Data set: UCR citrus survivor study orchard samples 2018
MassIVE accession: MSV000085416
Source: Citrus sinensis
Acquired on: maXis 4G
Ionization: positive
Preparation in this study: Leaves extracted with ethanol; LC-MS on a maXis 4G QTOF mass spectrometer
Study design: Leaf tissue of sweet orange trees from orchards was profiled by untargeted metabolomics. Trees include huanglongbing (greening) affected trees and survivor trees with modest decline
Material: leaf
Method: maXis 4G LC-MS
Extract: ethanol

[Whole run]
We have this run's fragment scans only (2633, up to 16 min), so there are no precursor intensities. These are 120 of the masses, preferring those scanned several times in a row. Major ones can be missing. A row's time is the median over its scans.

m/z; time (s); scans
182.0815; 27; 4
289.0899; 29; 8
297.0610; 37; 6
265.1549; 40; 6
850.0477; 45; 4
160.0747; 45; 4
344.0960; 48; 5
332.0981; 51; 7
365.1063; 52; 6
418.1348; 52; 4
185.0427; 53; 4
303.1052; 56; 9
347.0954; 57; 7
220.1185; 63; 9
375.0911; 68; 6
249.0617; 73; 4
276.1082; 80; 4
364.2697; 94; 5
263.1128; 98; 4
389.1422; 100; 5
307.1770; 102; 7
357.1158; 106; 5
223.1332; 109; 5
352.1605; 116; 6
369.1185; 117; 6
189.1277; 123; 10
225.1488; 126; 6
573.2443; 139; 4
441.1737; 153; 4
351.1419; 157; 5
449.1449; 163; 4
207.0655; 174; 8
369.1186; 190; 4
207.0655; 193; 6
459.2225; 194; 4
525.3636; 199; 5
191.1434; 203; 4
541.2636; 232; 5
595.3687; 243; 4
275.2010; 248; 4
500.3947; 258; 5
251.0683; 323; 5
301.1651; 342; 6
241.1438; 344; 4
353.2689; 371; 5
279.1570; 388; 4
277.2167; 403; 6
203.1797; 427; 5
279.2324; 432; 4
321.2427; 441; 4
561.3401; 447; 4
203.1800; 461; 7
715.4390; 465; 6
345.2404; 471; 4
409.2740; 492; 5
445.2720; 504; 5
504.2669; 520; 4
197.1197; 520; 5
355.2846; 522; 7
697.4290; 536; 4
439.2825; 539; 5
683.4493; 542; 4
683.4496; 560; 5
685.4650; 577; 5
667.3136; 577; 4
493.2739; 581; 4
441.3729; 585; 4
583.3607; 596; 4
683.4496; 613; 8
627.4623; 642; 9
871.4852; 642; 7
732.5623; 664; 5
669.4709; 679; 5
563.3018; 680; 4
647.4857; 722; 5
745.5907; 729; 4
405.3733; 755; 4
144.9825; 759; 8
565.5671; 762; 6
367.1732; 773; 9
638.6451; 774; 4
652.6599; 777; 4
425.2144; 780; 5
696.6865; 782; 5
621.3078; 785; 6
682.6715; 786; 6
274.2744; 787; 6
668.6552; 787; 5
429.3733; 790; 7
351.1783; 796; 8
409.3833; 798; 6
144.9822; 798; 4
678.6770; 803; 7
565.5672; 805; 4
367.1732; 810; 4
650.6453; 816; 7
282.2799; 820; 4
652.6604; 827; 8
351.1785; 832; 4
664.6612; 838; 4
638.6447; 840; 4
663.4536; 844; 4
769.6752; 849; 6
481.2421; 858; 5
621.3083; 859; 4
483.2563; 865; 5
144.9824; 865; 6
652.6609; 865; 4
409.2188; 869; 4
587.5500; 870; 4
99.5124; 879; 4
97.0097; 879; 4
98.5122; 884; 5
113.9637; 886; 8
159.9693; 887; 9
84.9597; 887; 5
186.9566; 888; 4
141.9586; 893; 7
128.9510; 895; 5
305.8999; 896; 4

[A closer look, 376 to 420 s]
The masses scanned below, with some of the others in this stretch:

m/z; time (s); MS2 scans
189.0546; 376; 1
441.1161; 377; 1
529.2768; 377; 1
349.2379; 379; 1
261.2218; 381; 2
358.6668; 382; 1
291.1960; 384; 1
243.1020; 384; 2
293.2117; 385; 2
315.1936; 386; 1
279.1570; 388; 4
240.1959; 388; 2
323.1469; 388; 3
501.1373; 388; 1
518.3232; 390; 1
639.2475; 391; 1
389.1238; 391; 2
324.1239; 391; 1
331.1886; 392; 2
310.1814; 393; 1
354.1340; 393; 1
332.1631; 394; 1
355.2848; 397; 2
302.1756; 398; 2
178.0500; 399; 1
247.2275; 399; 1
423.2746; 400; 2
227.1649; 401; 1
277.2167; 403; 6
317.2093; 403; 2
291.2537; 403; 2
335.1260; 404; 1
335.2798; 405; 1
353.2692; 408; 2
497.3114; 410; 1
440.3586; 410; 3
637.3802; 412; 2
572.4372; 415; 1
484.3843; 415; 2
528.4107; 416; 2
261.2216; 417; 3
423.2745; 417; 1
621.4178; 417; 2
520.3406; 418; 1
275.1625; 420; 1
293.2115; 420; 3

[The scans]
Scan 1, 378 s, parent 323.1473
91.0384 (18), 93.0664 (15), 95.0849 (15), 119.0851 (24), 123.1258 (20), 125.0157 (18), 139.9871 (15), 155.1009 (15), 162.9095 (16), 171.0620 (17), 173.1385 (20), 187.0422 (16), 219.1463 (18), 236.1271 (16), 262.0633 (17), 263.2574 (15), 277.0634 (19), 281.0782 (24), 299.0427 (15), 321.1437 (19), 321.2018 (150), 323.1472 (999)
Ion formula probably C15H24NaO6+. The call may need more than this one scan.

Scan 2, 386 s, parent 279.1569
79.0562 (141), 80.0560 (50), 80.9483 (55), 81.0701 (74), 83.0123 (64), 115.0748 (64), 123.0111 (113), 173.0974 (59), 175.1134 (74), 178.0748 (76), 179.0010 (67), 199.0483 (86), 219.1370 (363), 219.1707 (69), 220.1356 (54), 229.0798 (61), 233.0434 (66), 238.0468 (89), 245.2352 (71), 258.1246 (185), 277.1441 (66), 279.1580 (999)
Ion formula probably C14H24NaO4+. This scan alone may not settle the call.

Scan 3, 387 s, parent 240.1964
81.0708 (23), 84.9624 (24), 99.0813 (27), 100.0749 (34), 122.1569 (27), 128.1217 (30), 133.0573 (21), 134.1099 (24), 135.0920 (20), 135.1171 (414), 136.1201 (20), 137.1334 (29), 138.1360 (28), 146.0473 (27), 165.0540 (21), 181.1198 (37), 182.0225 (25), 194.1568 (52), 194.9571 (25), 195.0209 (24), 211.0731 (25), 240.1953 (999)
Ion formula probably C14H26NO2+.
Fragment ions:
81.0708 C6H9+
99.0813 C6H11O+
100.0749 C5H10NO+
135.1171 C10H15+
137.1334 C10H17+
240.1953 C14H26NO2+ precursor

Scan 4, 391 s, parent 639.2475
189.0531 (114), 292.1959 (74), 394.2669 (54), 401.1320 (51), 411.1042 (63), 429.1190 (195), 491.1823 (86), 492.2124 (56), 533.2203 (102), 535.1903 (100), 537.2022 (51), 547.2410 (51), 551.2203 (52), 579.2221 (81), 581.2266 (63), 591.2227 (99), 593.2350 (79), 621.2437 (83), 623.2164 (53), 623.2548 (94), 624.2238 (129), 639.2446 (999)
Ion formula probably C35H35N4O8+. This scan alone may not settle the call.
Fragment ions:
189.0531 C9H7N3O2+•
401.1320 C32H17+
429.1190 C23H17N4O5+
491.1823 C27H27N2O7+
492.2124 C27H30N3O6+
537.2022 C32H29N2O6+
551.2203 C33H31N2O6+ (C2H4N2O2 lost)
579.2221 C33H31N4O6+ (C2H4O2 lost)
581.2266 C34H33N2O7+ (CH2N2O lost)
591.2227 C34H31N4O6+ (CH4O2 lost)
623.2164 C34H31N4O8+ (CH4 lost)
624.2238 C34H32N4O8+•
639.2446 C35H35N4O8+ precursor

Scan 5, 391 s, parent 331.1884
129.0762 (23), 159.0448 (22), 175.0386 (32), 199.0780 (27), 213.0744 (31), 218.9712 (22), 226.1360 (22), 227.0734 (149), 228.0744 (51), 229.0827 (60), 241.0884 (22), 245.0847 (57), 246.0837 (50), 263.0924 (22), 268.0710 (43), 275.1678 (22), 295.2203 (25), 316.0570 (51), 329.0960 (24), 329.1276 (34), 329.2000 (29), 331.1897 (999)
Ion formula probably C18H28NaO4+. This scan alone may not settle the call.

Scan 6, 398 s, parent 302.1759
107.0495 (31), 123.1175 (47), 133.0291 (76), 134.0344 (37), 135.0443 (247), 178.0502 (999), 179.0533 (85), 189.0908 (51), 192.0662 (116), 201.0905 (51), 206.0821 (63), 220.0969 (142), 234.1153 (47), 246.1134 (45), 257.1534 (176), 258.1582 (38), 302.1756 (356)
Ion C18H24NO3+, likely [M+H]+ of C18H23NO3; structure open. Likely class: Prenol lipids.
Fragment ions:
123.1175 C9H15+
133.0291 C8H5O2+
135.0443 C8H7O2+
178.0502 C9H8NO3+
189.0908 C12H13O2+
192.0662 C10H10NO3+
201.0905 C13H13O2+
206.0821 C11H12NO3+ (C7H12 lost)
220.0969 C12H14NO3+ (C6H10 lost)
246.1134 C14H16NO3+ (C4H8 lost)
257.1534 C17H21O2+ (CH3NO lost)
302.1756 C18H24NO3+ precursor

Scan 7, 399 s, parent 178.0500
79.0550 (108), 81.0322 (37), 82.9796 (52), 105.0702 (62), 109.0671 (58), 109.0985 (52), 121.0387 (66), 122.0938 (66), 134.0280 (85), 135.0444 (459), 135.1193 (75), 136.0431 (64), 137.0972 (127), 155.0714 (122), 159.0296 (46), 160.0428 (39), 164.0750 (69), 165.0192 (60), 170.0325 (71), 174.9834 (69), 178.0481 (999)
Mass differences fit HNCO to 135.0444. Ranked ion formulas (unconfirmed): C9H8NO3+, score 0.17.

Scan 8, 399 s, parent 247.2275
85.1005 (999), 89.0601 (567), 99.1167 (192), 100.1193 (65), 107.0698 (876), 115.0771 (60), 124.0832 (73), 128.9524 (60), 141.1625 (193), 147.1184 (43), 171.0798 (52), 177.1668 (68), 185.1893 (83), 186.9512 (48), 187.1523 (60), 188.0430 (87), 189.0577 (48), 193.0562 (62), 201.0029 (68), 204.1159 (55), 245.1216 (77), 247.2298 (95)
Ion C14H31O3+, likely [M+H]+ of C14H30O3; structure open. This scan alone may not settle the call.
Structure candidates for C14H30O3 [M+H]+, most likely first:
2-(2-decoxyethoxy)ethanol, CCCCCCCCCCOCCOCCO, p=19%
2-[2-(3-methylnonoxy)ethoxy]ethanol, CCCCCCC(C)CCOCCOCCO, p=3%
not listed, p=78%
Fragment ions:
85.1005 C6H13+
99.1167 C7H15+
107.0698 C4H11O3+
185.1893 C12H25O+ (C2H6O2 lost)
247.2298 C14H31O3+ precursor

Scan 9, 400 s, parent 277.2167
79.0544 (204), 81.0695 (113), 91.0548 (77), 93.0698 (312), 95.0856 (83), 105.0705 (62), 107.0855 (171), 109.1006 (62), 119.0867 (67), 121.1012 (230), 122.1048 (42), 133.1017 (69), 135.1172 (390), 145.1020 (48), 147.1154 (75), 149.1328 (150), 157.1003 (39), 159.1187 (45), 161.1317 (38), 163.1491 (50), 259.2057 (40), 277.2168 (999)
The ion is C18H29O2+.
Fragment ions:
79.0544 C6H7+
81.0695 C6H9+
91.0548 C7H7+
93.0698 C7H9+
95.0856 C7H11+
105.0705 C8H9+
107.0855 C8H11+
109.1006 C8H13+
121.1012 C9H13+
133.1017 C10H13+
135.1172 C10H15+
145.1020 C11H13+
149.1328 C11H17+
161.1317 C12H17+
163.1491 C12H19+
259.2057 C18H27O+ (H2O lost)
277.2168 C18H29O2+ precursor

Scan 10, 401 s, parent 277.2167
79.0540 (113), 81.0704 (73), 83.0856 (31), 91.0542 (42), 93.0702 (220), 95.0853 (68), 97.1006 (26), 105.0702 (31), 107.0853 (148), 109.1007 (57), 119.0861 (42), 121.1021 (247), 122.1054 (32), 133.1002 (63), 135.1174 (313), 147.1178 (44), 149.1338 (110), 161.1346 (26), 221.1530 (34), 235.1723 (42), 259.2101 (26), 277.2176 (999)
The ion is C18H29O2+.
Fragment ions:
79.0540 C6H7+
81.0704 C6H9+
83.0856 C6H11+
91.0542 C7H7+
93.0702 C7H9+
95.0853 C7H11+
97.1006 C7H13+
105.0702 C8H9+
107.0853 C8H11+
109.1007 C8H13+
119.0861 C9H11+
121.1021 C9H13+
135.1174 C10H15+
147.1178 C11H15+
221.1530 C14H21O2+ (C4H8 lost)
277.2176 C18H29O2+ precursor

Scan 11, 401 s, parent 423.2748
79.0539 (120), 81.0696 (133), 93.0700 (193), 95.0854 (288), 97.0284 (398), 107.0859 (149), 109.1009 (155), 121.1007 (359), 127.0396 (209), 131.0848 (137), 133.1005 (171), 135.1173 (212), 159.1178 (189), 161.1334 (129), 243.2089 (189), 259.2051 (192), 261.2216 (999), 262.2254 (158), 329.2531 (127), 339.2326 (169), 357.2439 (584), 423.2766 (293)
The ion is C24H39O6+.
Fragment ions:
79.0539 C6H7+
81.0696 C6H9+
93.0700 C7H9+
95.0854 C7H11+
97.0284 C5H5O2+
107.0859 C8H11+
109.1009 C8H13+
121.1007 C9H13+
127.0396 C6H7O3+
131.0848 C10H11+
133.1005 C10H13+
135.1173 C10H15+
159.1178 C12H15+
161.1334 C12H17+
259.2051 C18H27O+
261.2216 C18H29O+
339.2326 C23H31O2+
357.2439 C23H33O3+
423.2766 C24H39O6+ precursor

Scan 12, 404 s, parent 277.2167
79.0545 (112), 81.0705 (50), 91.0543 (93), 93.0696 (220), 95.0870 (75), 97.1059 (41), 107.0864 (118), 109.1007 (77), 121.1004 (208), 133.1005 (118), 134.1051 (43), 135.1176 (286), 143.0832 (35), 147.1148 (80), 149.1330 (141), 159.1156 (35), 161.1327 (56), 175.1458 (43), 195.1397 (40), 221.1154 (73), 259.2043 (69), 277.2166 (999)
The ion is C18H29O2+.
Fragment ions:
79.0545 C6H7+
81.0705 C6H9+
91.0543 C7H7+
93.0696 C7H9+
107.0864 C8H11+
109.1007 C8H13+
121.1004 C9H13+
133.1005 C10H13+
135.1176 C10H15+
149.1330 C11H17+
161.1327 C12H17+
277.2166 C18H29O2+ precursor

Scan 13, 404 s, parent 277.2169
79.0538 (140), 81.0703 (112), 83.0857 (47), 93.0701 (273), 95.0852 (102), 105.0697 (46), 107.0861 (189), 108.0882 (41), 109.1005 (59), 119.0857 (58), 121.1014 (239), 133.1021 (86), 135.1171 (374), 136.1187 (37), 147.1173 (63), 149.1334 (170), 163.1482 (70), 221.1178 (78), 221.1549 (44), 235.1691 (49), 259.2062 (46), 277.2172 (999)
The ion is C18H29O2+.
Fragment ions:
79.0538 C6H7+
81.0703 C6H9+
83.0857 C6H11+
93.0701 C7H9+
95.0852 C7H11+
105.0697 C8H9+
107.0861 C8H11+
109.1005 C8H13+
119.0857 C9H11+
121.1014 C9H13+
133.1021 C10H13+
135.1171 C10H15+
147.1173 C11H15+
149.1334 C11H17+
163.1482 C12H19+
235.1691 C15H23O2+ (C3H6 lost)
259.2062 C18H27O+ (H2O lost)
277.2172 C18H29O2+ precursor

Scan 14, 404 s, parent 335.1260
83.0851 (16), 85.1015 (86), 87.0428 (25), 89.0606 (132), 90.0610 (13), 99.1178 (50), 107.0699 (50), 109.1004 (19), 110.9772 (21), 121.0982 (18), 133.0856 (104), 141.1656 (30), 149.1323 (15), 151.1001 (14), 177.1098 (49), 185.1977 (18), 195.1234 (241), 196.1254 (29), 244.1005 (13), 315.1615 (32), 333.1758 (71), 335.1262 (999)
Ion formula probably C19H20NaO4+. This ion alone may not settle the call.

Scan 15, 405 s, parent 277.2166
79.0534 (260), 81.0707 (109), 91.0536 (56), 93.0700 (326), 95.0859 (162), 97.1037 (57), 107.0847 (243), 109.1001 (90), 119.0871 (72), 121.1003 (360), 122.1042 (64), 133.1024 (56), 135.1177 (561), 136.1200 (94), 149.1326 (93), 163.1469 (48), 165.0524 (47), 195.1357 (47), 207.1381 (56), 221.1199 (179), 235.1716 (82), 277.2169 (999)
The ion is C18H29O2+. This scan alone may not settle the call.
Fragment ions:
79.0534 C6H7+
81.0707 C6H9+
91.0536 C7H7+
93.0700 C7H9+
95.0859 C7H11+
107.0847 C8H11+
135.1177 C10H15+
149.1326 C11H17+
207.1381 C13H19O2+ (C5H10 lost)
277.2169 C18H29O2+ precursor

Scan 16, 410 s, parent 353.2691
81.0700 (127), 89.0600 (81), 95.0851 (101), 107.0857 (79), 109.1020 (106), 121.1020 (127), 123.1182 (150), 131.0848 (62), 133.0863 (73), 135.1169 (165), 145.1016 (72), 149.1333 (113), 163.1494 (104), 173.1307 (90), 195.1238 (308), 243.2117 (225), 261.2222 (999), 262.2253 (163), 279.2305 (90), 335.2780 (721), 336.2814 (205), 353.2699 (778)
Ion C21H37O4+, likely [M+H]+ of C21H36O4; structure open.
Fragment ions:
81.0700 C6H9+
95.0851 C7H11+
107.0857 C8H11+
109.1020 C8H13+
121.1020 C9H13+
131.0848 C10H11+
135.1169 C10H15+
145.1016 C11H13+
149.1333 C11H17+
243.2117 C18H27+
261.2222 C18H29O+ (C3H8O3 lost)
353.2699 C21H37O4+ precursor

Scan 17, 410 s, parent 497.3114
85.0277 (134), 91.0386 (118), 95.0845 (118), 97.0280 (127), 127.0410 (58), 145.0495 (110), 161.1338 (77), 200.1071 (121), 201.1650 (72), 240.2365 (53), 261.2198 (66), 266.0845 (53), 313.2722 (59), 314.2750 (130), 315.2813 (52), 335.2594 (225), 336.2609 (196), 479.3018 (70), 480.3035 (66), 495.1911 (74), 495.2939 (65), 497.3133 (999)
The ion is C27H45O8+.

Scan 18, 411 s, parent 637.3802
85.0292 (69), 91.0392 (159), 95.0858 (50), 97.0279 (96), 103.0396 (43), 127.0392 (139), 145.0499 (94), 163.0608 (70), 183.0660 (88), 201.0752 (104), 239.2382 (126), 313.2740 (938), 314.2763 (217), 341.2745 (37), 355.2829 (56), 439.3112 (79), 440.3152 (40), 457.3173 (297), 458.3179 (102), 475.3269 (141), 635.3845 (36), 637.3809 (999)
Ion formula probably C31H57O13+.
Fragment ions:
85.0292 C4H5O2+
91.0392 C3H7O3+
95.0858 C7H11+
97.0279 C5H5O2+
103.0396 C4H7O3+
127.0392 C6H7O3+
145.0499 C6H9O4+
163.0608 C6H11O5+
183.0660 C9H11O4+
201.0752 C9H13O5+
313.2740 C19H37O3+
457.3173 C25H45O7+
475.3269 C25H47O8+
637.3809 C31H57O13+ precursor

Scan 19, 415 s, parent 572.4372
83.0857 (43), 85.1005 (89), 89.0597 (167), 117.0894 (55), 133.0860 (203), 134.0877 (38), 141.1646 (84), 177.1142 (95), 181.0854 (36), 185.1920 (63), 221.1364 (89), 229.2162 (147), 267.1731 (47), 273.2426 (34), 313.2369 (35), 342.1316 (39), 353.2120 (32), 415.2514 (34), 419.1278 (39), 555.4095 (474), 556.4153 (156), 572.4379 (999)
[M+NH4]+ of C28H58O10; probably CCCCCCCCCCOCCOCCOCCOCCOCCOCCOCCOCCOCCO or a near isomer. Likely class: Organooxygen compounds.
Fragment ions:
83.0857 C6H11+
85.1005 C6H13+
89.0597 C4H9O2+
133.0860 C6H13O3+
141.1646 C10H21+
177.1142 C11H15NO+•
181.0854 C10H13O3+
229.2162 C14H29O2+
273.2426 C16H33O3+
313.2369 C18H33O4+
555.4095 C28H59O10+ (NH3 lost)
572.4379 C28H62NO10+ precursor

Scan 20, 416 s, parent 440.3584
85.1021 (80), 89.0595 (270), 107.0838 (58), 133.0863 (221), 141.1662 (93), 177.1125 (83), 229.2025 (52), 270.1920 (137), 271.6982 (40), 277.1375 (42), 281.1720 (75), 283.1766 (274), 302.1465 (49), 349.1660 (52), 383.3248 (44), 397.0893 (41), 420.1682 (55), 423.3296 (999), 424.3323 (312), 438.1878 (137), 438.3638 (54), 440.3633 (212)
Ion formula probably C22H50NO7+. This scan alone may not settle the call.

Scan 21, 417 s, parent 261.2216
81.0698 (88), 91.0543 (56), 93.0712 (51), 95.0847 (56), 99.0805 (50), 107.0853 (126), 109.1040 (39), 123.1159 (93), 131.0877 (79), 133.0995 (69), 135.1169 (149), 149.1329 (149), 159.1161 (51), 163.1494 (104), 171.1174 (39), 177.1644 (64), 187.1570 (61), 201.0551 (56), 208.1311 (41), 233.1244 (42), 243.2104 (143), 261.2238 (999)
Mass differences fit H2O to 243.2104. Ranked ion formulas (unconfirmed): C18H29O+, score 0.88. Under C18H29O+: assigned product ions: 243.2104 C18H27+, 177.1644 C13H21+, 159.1161 C12H15+, 149.1329 C11H17+, 135.1169 C10H15+, 107.0853 C8H11+, 99.0805 C6H11O+, 95.0847 C7H11+, 91.0543 C7H7+, 81.0698 C6H9+.

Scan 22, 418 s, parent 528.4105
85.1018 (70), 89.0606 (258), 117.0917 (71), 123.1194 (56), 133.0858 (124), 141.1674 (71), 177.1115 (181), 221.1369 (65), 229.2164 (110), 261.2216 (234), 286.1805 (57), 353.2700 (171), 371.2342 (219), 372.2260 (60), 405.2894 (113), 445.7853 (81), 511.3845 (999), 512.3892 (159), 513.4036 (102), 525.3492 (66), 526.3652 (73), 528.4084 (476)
[M+NH4]+ of C26H54O9; probably CCCCCCCCCCOCCOCCOCCOCCOCCOCCOCCOCCO or a near isomer.
Fragment ions:
85.1018 C6H13+
89.0606 C4H9O2+
117.0917 C6H13O2+
133.0858 C6H13O3+
177.1115 C8H17O4+
229.2164 C14H29O2+
261.2216 C18H29O+
511.3845 C26H55O9+ (NH3 lost)
528.4084 C26H58NO9+ precursor

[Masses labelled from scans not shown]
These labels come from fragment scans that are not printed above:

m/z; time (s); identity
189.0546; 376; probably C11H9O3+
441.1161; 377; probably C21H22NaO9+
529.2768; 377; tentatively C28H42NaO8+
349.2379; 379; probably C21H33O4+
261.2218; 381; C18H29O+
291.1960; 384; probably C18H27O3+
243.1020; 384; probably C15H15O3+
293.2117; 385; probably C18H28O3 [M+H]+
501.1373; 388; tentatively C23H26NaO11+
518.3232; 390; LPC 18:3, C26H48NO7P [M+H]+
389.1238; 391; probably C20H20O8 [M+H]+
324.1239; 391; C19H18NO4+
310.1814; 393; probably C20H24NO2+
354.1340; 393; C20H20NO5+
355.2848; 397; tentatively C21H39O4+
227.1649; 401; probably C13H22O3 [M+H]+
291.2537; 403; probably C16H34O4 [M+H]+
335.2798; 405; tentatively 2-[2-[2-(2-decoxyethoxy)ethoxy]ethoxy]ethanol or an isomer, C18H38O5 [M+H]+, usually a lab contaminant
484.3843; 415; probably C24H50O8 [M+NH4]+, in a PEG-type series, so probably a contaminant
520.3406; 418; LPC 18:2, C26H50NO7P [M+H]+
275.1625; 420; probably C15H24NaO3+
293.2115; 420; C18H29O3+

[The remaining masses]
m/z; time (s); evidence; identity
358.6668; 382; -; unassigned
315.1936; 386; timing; probably [M+Na]+ of the molecule that gives 293.2117 (C18H28O3)
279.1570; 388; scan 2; tentatively C14H24NaO4+
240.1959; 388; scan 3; tentatively C14H26NO2+
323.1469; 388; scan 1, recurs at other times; tentatively C15H24NaO6+ (perhaps background, or a peak's tail)
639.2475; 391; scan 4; tentatively C35H35N4O8+
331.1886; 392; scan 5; tentatively C18H28NaO4+
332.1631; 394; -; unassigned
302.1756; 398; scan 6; probably C18H23NO3 [M+H]+
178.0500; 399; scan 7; unassigned
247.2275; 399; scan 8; probably C14H30O3 [M+H]+
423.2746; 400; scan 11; C24H39O6+
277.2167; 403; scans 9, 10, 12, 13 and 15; C18H29O2+
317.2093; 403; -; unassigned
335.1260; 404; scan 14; tentatively C19H20NaO4+
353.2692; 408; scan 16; probably C21H36O4 [M+H]+
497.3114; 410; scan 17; probably C27H45O8+
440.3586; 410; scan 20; tentatively C22H50NO7+, in a PEG-type series, so probably a contaminant
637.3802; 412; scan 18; tentatively C31H57O13+
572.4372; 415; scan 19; likely CCCCCCCCCCOCCOCCOCCOCCOCCOCCOCCOCCOCCO or an isomer, C28H58O10 [M+NH4]+, usually a lab contaminant
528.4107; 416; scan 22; likely CCCCCCCCCCOCCOCCOCCOCCOCCOCCOCCOCCO or an isomer, C26H54O9 [M+NH4]+, usually a lab contaminant
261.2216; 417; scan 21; unassigned
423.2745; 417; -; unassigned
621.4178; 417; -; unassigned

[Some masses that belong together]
- At 385 s, 2 masses probably come from one molecule, C18H28O3: 293.2117 [M+H]+ and 315.1936 [M+Na]+.